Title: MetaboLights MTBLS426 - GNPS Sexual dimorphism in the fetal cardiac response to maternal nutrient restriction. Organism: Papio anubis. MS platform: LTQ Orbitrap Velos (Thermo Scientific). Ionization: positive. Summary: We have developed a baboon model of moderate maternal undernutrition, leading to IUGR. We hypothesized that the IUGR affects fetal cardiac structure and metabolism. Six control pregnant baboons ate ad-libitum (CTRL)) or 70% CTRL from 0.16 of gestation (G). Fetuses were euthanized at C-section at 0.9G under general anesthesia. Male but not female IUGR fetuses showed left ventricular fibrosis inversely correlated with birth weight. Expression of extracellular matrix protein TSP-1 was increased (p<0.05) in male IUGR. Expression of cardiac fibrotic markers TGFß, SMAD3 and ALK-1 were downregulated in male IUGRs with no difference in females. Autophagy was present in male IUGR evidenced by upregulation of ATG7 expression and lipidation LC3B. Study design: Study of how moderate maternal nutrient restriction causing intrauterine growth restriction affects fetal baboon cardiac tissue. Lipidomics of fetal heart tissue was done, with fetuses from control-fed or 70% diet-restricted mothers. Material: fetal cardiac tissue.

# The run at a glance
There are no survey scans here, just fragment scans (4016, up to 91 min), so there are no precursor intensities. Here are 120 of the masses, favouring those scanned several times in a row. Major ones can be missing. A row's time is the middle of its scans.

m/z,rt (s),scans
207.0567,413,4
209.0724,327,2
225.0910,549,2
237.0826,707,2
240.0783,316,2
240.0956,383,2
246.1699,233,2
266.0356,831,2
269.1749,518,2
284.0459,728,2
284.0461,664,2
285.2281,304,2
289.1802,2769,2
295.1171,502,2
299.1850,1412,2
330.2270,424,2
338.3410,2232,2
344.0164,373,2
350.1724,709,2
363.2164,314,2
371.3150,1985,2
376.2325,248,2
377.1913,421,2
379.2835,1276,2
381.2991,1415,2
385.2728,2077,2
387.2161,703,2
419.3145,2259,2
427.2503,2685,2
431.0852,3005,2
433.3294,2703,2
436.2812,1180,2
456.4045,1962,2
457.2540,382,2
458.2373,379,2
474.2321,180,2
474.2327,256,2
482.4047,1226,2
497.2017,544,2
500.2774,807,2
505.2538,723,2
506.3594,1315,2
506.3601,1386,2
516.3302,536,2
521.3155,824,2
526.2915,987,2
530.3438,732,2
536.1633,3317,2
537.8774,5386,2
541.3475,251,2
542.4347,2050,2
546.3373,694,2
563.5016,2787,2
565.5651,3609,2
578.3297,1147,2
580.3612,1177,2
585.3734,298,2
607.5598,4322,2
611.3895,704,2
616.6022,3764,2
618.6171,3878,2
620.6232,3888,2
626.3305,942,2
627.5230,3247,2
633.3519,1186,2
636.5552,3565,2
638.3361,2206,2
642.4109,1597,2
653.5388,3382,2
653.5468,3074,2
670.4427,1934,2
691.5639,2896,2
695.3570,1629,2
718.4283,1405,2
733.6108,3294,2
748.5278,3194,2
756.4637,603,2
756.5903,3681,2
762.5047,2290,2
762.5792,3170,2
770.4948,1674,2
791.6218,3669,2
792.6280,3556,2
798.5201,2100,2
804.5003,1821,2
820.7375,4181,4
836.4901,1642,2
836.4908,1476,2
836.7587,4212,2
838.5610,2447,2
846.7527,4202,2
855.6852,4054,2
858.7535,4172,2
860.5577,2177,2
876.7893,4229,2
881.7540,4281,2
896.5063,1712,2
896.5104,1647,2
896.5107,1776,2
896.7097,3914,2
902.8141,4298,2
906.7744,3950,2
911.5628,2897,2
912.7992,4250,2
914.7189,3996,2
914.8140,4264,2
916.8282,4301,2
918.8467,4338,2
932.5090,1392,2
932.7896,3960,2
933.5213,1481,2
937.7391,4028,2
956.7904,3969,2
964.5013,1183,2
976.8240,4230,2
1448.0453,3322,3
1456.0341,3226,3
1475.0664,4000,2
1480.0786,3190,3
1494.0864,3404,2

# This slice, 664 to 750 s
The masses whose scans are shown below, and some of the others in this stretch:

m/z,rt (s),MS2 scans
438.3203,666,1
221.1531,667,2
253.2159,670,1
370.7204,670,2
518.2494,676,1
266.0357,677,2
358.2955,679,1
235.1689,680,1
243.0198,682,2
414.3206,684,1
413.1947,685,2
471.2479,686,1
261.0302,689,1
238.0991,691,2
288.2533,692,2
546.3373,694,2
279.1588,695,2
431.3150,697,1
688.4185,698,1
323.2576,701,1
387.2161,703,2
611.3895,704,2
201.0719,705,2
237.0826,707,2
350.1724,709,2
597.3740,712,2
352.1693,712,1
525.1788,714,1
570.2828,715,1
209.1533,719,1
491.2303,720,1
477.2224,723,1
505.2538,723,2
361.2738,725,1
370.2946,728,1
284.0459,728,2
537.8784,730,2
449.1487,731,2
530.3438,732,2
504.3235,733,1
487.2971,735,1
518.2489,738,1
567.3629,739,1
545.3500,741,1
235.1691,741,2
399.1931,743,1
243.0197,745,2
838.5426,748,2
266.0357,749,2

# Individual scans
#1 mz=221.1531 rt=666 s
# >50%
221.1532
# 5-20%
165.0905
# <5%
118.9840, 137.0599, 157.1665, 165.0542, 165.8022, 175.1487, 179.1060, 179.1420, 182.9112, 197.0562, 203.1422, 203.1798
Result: Ion formula C14H21O2+; adduct and structure open.
Assigned peaks:
  137.0599 C8H9O2+ (C6H12 lost)
  165.0905 C10H13O2+ (C4H8 lost)
  175.1487 C13H19+ (CH2O2 lost)
  179.1060 C11H15O2+ (C3H6 lost)
  179.1420 C12H19O+ (C2H2O lost)
  203.1422 C14H19O+ (H2O lost)
  221.1532 C14H21O2+ (precursor)

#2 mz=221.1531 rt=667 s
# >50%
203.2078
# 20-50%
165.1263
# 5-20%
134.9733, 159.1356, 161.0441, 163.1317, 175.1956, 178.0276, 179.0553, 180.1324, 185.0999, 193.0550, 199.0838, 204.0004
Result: Ion formula C14H21O2+; adduct and structure open. This scan alone may not settle the call. Some main peaks are unassigned, so the spectrum may be mixed.

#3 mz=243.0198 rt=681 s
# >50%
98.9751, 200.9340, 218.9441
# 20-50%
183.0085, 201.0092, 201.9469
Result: Reads as inorganic or metal-containing ion.

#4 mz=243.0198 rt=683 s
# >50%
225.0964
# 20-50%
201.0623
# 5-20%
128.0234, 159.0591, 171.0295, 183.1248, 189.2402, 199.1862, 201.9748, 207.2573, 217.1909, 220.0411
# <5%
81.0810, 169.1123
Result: Reads as inorganic or metal-containing ion. This scan alone may not settle the call.

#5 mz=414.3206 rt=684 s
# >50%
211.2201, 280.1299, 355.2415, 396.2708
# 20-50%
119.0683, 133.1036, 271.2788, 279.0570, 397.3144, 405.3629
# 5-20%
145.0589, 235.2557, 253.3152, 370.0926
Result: Not annotated.

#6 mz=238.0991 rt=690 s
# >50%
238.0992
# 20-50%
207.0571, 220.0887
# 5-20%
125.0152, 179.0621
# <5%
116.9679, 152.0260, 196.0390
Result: [M+H]+ of C13H16ClNO; probably Ketamine, CNC1(c2ccccc2Cl)CCCCC1=O or a near isomer. Class: Benzene and substituted derivatives.
Structure candidates for C13H16ClNO [M+H]+, most likely first:
  Ketamine, CNC1(c2ccccc2Cl)CCCCC1=O (0.39)
  1-(2-Chloro-N-methylbenzimidoyl)cyclopentanol, CN=C(c1ccccc1Cl)C1(O)CCCC1 (0.10)
  1-(2-chlorophenyl)-2-methyliminocyclohexan-1-ol, CN=C1CCCCC1(O)c1ccccc1Cl (0.05)
  something else (0.46)
Assigned peaks:
  125.0152 C7H6Cl+ (C6H11NO lost)
  152.0260 C8H7ClN+ (C5H10O lost)
  179.0621 C11H12Cl+ (C2H5NO lost)
  207.0571 C12H12ClO+ (CH5N lost)
  220.0887 C13H15ClN+ (H2O lost)
  238.0992 C13H17ClNO+ (precursor)

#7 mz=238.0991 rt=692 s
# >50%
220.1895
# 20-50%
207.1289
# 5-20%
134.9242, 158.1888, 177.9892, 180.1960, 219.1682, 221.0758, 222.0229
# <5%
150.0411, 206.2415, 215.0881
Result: Ion formula C13H17ClNO+; adduct and structure open. This scan alone may not settle the call. Some main peaks are unassigned, so the spectrum may be mixed.

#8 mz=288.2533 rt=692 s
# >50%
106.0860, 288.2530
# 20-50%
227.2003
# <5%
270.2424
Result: [M+H]+ of C16H33NO3; probably Lauryl diethanolamide, CCCCCCCCCCCC(=O)N(CCO)CCO or a near isomer.
Structure candidates for C16H33NO3 [M+H]+, most likely first:
  Lauryl diethanolamide, CCCCCCCCCCCC(=O)N(CCO)CCO (0.45)
  something else (0.55)
Assigned peaks:
  106.0860 C4H12NO2+ (C12H22O lost)
  227.2003 C14H27O2+ (C2H7NO lost)
  270.2424 C16H32NO2+ (H2O lost)
  288.2530 C16H34NO3+ (precursor)

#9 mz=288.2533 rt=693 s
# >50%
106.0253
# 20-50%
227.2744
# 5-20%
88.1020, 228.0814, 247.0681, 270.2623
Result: Ion formula C16H34NO3+; adduct and structure open. This scan alone may not settle the call. Some main peaks are unassigned, so the spectrum may be mixed.

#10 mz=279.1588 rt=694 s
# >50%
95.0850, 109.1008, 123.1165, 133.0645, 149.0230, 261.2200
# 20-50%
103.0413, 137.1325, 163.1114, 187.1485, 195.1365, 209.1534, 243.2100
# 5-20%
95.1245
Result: Ion formula C16H23O4+; adduct and structure open.
Assigned peaks:
  95.0850 C7H11+ (C9H12O4 lost)
  109.1008 C8H13+ (C8H10O4 lost)
  123.1165 C9H15+ (C7H8O4 lost)
  133.0645 C9H9O+ (C7H14O3 lost)
  137.1325 C10H17+ (C6H6O4 lost)
  149.0230 C8H5O3+ (C8H18O lost)
  163.1114 C11H15O+ (C5H8O3 lost)
  187.1485 C14H19+ (C2H4O4 lost)
  209.1534 C13H21O2+ (C3H2O2 lost)

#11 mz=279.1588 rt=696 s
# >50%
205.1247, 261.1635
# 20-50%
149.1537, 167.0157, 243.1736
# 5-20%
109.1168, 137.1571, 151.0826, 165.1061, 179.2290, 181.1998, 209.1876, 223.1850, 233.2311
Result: Best ion formula, uncertain: C16H23O4+. This scan alone may not settle the call. Some main peaks are unassigned, so the spectrum may be mixed.

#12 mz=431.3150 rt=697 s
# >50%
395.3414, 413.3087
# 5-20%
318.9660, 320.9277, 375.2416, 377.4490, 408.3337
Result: Best ion formula, uncertain: C27H43O4+. Some main peaks are unassigned, so the spectrum may be mixed.

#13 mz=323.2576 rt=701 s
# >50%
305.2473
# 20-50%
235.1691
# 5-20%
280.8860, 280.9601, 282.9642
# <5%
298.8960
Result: Best ion formula, uncertain: C20H35O3+.
Assigned peaks:
  235.1691 C15H23O2+ (C5H12O lost)
  305.2473 C20H33O2+ (H2O lost)

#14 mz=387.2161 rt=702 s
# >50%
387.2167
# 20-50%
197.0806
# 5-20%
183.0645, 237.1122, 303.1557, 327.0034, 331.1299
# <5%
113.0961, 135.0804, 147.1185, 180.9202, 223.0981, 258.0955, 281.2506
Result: Best ion formula, uncertain: C23H31O5+.
Assigned peaks:
  113.0961 C7H13O+
  135.0804 C9H11O+
  183.0645 C9H11O4+
  197.0806 C10H13O4+ (C13H18O lost)
  237.1122 C13H17O4+ (C10H14O lost)
  387.2167 C23H31O5+ (precursor)

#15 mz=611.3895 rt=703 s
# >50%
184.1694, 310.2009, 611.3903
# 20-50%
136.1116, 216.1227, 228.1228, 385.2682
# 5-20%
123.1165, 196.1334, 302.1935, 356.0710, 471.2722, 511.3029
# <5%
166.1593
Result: Formula candidates: C32H55N2O9+, score 0.13. Fragments with one fitting formula: 166.1593 C11H20N+, 136.1116 C9H14N+, 123.1165 C9H15+.

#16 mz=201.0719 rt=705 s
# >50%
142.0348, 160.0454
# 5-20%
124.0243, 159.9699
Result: Likely magnesium adduct ion: MgC6H13N2O4+.

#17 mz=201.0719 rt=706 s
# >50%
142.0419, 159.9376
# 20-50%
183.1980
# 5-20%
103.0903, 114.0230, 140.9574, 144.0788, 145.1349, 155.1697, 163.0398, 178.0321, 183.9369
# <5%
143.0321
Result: Likely magnesium adduct ion: MgC6H13N2O4+. This scan alone may not settle the call.

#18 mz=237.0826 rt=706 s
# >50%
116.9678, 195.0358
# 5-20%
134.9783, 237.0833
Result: Reads as inorganic or metal-containing ion.

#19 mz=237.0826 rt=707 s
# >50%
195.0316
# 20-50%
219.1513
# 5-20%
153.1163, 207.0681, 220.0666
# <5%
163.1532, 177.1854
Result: Reads as inorganic or metal-containing ion. This scan alone may not settle the call.

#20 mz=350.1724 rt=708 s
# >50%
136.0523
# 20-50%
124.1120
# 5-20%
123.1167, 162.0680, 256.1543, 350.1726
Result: Fragments with one fitting formula: 124.1120 C8H14N+, 123.1167 C9H15+.

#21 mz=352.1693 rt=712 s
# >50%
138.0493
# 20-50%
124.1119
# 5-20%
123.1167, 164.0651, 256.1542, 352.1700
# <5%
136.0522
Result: Fragments with one fitting formula: 124.1119 C8H14N+, 123.1167 C9H15+.

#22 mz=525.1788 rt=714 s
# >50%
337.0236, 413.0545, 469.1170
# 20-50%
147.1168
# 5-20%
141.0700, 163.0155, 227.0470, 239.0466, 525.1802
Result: Best ion formula, uncertain: C25H35O8P2+.
Structure candidates for C25H34O8P2 [M+H]+, most likely first:
  CC(C)(C)c1ccc(OP2(=O)OCC3(COP(=O)(Oc4ccccc4)OC3)CO2)c(C(C)(C)C)c1 (in silico) (0.13)
  something else (0.87)
Assigned peaks:
  141.0700 C11H9+
  147.1168 C11H15+
  163.0155 C5H8O4P+
  227.0470 C10H12O4P+
  239.0466 C11H12O4P+
  337.0236 C11H15O8P2+ (C14H20 lost)
  413.0545 C17H19O8P2+ (C8H16 lost)
  469.1170 C21H27O8P2+ (C4H8 lost)
  525.1802 C25H35O8P2+ (precursor)

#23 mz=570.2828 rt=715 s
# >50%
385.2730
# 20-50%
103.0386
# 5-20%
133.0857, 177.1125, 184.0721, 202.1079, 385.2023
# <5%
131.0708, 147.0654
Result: Best ion formula, uncertain: C28H45NO9P+. Class: Glycerophospholipids.
Assigned peaks:
  103.0386 C4H7O3+
  131.0708 C6H11O3+
  133.0857 C6H13O3+
  147.0654 C6H11O4+
  177.1125 C8H17O4+
  184.0721 C5H15NO4P+
  202.1079 C9H16NO4+
  385.2023 C23H29O5+

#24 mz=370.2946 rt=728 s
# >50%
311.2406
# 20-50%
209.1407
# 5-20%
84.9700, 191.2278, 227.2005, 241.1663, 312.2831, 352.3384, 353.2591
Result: Best ion formula, uncertain: C21H40NO4+. This scan alone may not settle the call. Some main peaks are unassigned, so the spectrum may be mixed.

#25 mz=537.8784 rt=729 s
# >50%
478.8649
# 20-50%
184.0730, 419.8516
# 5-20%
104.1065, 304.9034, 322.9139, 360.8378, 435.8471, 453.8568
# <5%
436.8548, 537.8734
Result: Reads as inorganic or metal-containing ion.

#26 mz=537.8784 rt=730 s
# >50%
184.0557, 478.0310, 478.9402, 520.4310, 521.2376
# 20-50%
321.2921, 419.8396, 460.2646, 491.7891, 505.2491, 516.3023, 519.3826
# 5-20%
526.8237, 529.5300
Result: Reads as inorganic or metal-containing ion. This scan alone may not settle the call.

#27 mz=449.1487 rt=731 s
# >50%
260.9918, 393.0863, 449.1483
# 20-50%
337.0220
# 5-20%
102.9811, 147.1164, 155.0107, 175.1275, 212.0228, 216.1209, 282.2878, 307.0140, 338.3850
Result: Neutral losses: C4H8 to 393.0863. Fragments with one fitting formula: 147.1164 C11H15+.

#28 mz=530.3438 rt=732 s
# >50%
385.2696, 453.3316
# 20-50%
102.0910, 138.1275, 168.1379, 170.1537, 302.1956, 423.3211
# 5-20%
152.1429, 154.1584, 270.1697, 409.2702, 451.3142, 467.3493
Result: Fragments with one fitting formula: 154.1584 C10H20N+, 152.1429 C10H18N+, 138.1275 C9H16N+.

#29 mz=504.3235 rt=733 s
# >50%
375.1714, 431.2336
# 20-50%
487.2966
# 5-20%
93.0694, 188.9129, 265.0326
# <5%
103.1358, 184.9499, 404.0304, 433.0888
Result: Best ion formula, uncertain: C29H47NO4P+.
Structure candidates for C29H43O4P [M+NH4]+, most likely first:
  CC(C)(C)c1cc2c(c(C(C)(C)C)c1)OP(=O)(O)Oc1c(cc(C(C)(C)C)cc1C(C)(C)C)C2 (0.29)
  something else (0.71)
Assigned peaks:
  93.0694 C7H9+
  375.1714 C21H28O4P+ (C8H19N lost)
  431.2336 C25H36O4P+ (C4H11N lost)
  487.2966 C29H44O4P+ (NH3 lost)

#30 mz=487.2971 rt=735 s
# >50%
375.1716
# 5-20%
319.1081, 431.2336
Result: C29H44O4P+; most likely C29H43O4P as [M+H]+. No structure assigned. Class: Organic phosphoric acids and derivatives.
Structure candidates for C29H43O4P [M+H]+, most likely first:
  CC(C)(C)c1cc2c(c(C(C)(C)C)c1)OP(=O)(O)Oc1c(cc(C(C)(C)C)cc1C(C)(C)C)C2 (0.32)
  CC(C)(C)c1ccc2c(C(C)(C)C)c1Cc1c(C(C)(C)C)ccc(c1C(C)(C)C)OP(=O)(O)O2 (0.04)
  COP1(=O)Oc2c(cc(C(C)(C)C)cc2C(C)(C)C)-c2cc(C(C)(C)C)cc(C(C)(C)C)c2O1 (0.04)
  CC(C)(C)c1cc2c(c(C(C)(C)C)c1)Cc1c(cc(C(C)(C)C)cc1C(C)(C)C)OP(=O)(O)O2 (0.04)
  something else (0.56)
Assigned peaks:
  319.1081 C17H20O4P+ (C12H24 lost)
  375.1716 C21H28O4P+ (C8H16 lost)
  431.2336 C25H36O4P+ (C4H8 lost)

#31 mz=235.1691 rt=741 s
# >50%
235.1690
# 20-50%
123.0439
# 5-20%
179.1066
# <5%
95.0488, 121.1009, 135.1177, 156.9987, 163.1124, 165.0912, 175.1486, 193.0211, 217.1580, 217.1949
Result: Ion formula C15H23O2+; adduct and structure open.
Assigned peaks:
  95.0488 C6H7O+ (C9H16O lost)
  121.1009 C9H13+ (C6H10O2 lost)
  123.0439 C7H7O2+ (C8H16 lost)
  135.1177 C10H15+ (C5H8O2 lost)
  163.1124 C11H15O+ (C4H8O lost)
  165.0912 C10H13O2+ (C5H10 lost)
  175.1486 C13H19+ (C2H4O2 lost)
  179.1066 C11H15O2+ (C4H8 lost)
  217.1580 C15H21O+ (H2O lost)
  235.1690 C15H23O2+ (precursor)

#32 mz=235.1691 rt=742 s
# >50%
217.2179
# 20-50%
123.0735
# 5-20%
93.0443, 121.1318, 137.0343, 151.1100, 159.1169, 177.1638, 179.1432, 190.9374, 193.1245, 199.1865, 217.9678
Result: Ion formula C15H23O2+; adduct and structure open. This scan alone may not settle the call. Some main peaks are unassigned, so the spectrum may be mixed.

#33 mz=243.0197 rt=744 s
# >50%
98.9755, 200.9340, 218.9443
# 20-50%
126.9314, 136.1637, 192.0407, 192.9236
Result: Reads as inorganic or metal-containing ion.

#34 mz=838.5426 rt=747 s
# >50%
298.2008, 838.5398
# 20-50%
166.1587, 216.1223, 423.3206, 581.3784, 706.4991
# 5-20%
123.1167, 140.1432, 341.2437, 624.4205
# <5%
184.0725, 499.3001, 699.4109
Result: Neutral losses: C5H8O4 to 706.4991. Fragments with one fitting formula: 166.1587 C11H20N+, 140.1432 C9H18N+, 123.1167 C9H15+.

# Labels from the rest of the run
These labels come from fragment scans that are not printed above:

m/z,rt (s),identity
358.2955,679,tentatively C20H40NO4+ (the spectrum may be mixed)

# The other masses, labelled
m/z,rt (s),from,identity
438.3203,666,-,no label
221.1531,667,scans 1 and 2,C14H21O2+
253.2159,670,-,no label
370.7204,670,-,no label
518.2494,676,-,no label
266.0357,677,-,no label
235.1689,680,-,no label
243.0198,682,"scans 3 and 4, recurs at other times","probably an inorganic or metal-containing ion (perhaps background, or a peak's tail)"
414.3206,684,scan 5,no label
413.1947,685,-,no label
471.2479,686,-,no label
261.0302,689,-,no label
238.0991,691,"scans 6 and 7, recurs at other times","likely Ketamine or an isomer, C13H16ClNO [M+H]+ (perhaps background, or a peak's tail)"
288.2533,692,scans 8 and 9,"likely Lauryl diethanolamide or an isomer, C16H33NO3 [M+H]+, usually a lab contaminant"
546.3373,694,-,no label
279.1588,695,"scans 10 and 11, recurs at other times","C16H23O4+ (perhaps background, or a peak's tail)"
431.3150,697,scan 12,tentatively C27H43O4+ (the spectrum may be mixed)
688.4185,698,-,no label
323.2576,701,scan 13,tentatively C20H35O3+
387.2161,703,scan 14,tentatively C23H31O5+
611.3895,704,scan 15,no label
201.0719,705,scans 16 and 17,probably a magnesium adduct ion
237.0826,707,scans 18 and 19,probably an inorganic or metal-containing ion
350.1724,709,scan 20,no label
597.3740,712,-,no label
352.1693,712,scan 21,no label
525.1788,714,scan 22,tentatively C25H35O8P2+
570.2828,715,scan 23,tentatively C28H45NO9P+
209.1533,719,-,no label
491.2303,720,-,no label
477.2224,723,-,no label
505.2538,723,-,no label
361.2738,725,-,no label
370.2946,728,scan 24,tentatively C21H40NO4+ (the spectrum may be mixed)
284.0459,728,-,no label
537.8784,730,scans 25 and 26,probably an inorganic or metal-containing ion
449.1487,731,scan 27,no label
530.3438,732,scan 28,no label
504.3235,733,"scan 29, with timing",probably [M+NH4]+ of the molecule that gives 487.2971 (C29H43O4P)
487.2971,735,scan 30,probably C29H43O4P [M+H]+
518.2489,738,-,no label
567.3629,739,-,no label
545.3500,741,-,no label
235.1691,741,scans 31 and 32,C15H23O2+
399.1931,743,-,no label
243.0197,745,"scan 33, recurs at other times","probably an inorganic or metal-containing ion (perhaps background, or a peak's tail)"
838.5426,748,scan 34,no label
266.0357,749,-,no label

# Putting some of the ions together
- At 735 s, 2 masses probably come from one molecule, C29H43O4P: 487.2971 [M+H]+ and 504.3235 [M+NH4]+.